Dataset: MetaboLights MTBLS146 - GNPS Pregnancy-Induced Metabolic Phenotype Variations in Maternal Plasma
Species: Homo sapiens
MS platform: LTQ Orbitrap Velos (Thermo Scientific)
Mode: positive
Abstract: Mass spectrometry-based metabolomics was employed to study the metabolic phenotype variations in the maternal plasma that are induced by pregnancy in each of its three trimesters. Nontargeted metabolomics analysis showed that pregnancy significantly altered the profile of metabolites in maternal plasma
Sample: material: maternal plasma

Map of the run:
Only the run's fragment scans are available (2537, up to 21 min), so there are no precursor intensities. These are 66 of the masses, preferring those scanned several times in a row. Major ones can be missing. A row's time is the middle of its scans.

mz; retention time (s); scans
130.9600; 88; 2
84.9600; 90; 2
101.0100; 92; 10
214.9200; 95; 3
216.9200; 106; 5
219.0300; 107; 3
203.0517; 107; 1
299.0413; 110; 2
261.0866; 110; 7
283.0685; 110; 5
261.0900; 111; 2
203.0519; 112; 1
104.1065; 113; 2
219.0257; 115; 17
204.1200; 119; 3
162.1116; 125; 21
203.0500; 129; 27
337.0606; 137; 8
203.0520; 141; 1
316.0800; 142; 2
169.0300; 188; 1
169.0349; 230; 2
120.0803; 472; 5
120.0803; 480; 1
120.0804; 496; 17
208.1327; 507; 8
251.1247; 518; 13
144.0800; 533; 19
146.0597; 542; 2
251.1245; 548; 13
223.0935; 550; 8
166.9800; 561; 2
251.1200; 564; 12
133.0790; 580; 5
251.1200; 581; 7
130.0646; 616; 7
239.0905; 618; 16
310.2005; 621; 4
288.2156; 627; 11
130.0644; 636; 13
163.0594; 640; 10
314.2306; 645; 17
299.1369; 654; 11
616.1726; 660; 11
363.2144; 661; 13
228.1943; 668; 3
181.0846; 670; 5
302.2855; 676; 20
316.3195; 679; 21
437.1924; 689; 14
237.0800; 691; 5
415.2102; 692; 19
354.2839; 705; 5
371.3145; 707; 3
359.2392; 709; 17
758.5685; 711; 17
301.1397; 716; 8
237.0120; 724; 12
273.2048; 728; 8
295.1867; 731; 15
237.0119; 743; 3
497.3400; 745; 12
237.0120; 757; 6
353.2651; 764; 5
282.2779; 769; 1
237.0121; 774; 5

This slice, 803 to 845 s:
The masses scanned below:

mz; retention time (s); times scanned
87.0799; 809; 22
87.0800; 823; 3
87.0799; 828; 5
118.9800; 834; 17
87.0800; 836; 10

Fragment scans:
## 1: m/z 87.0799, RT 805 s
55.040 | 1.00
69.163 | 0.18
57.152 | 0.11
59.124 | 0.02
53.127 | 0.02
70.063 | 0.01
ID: Ion formula C5H11O+; adduct and structure open. This scan alone may not settle the call. Some main peaks are unassigned, so the spectrum may be mixed.

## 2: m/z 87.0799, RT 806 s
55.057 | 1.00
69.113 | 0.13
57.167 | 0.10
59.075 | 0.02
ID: Ion formula C5H11O+; adduct and structure open. This scan alone may not settle the call. Some main peaks are unassigned, so the spectrum may be mixed.

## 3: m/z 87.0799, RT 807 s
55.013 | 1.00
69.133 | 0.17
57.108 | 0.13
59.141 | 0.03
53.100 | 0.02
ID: Best ion formula, uncertain: C5H11O+. This scan alone may not settle the call. Some main peaks are unassigned, so the spectrum may be mixed.

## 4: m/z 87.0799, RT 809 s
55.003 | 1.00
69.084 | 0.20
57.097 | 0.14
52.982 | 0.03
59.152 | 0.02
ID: Best ion formula, uncertain: C5H11O+. This scan alone may not settle the call. Some main peaks are unassigned, so the spectrum may be mixed.

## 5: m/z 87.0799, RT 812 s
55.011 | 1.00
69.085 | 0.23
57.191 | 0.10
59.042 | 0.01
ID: Best ion formula, uncertain: C5H11O+. This scan alone may not settle the call. Some main peaks are unassigned, so the spectrum may be mixed.

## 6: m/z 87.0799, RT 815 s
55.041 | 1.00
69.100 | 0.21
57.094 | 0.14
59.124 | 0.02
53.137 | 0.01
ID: Best ion formula, uncertain: C5H11O+. This scan alone may not settle the call. Some main peaks are unassigned, so the spectrum may be mixed.

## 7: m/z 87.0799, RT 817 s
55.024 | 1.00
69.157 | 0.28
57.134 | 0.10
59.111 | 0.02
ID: Ion formula C5H11O+; adduct and structure open. This scan alone may not settle the call. Some main peaks are unassigned, so the spectrum may be mixed.

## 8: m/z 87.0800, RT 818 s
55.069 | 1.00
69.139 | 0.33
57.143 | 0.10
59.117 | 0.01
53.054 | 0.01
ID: Best ion formula, uncertain: C5H11O+. Some main peaks are unassigned, so the spectrum may be mixed.

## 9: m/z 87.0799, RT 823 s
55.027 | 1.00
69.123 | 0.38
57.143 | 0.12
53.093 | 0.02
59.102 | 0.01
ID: Ion formula C5H11O+; adduct and structure open. This scan alone may not settle the call. Some main peaks are unassigned, so the spectrum may be mixed.

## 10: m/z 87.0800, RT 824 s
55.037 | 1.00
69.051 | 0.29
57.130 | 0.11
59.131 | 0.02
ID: Best ion formula, uncertain: C5H11O+. This scan alone may not settle the call. Some main peaks are unassigned, so the spectrum may be mixed.

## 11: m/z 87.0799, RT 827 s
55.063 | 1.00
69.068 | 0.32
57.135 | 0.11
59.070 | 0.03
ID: Best ion formula, uncertain: C5H11O+. Some main peaks are unassigned, so the spectrum may be mixed.

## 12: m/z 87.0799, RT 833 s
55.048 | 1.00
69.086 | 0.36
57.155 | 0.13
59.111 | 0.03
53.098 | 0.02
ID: Best ion formula, uncertain: C5H11O+. Some main peaks are unassigned, so the spectrum may be mixed.

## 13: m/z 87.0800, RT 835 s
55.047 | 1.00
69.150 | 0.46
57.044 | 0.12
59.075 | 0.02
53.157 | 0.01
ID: Best ion formula, uncertain: C5H11O+. Some main peaks are unassigned, so the spectrum may be mixed.

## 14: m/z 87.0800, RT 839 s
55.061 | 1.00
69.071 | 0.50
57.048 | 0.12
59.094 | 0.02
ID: Ion formula C5H11O+; adduct and structure open. This scan alone may not settle the call. Some main peaks are unassigned, so the spectrum may be mixed.

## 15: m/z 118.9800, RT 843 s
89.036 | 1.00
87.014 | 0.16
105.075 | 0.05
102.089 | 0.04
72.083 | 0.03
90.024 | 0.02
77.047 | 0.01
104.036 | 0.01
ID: Likely inorganic or metal-containing ion. This scan alone may not settle the call.

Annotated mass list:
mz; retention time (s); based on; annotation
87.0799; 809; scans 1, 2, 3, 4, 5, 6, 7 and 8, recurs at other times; probably C5H11O+ (the spectrum may be mixed) (perhaps background, or a peak's tail)
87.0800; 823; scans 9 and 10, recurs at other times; probably C5H11O+ (the spectrum may be mixed) (perhaps background, or a peak's tail)
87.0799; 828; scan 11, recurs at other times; tentatively C5H11O+ (the spectrum may be mixed) (perhaps background, or a peak's tail)
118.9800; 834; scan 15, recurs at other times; probably an inorganic or metal-containing ion (perhaps background, or a peak's tail)
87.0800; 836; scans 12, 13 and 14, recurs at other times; tentatively C5H11O+ (the spectrum may be mixed) (perhaps background, or a peak's tail)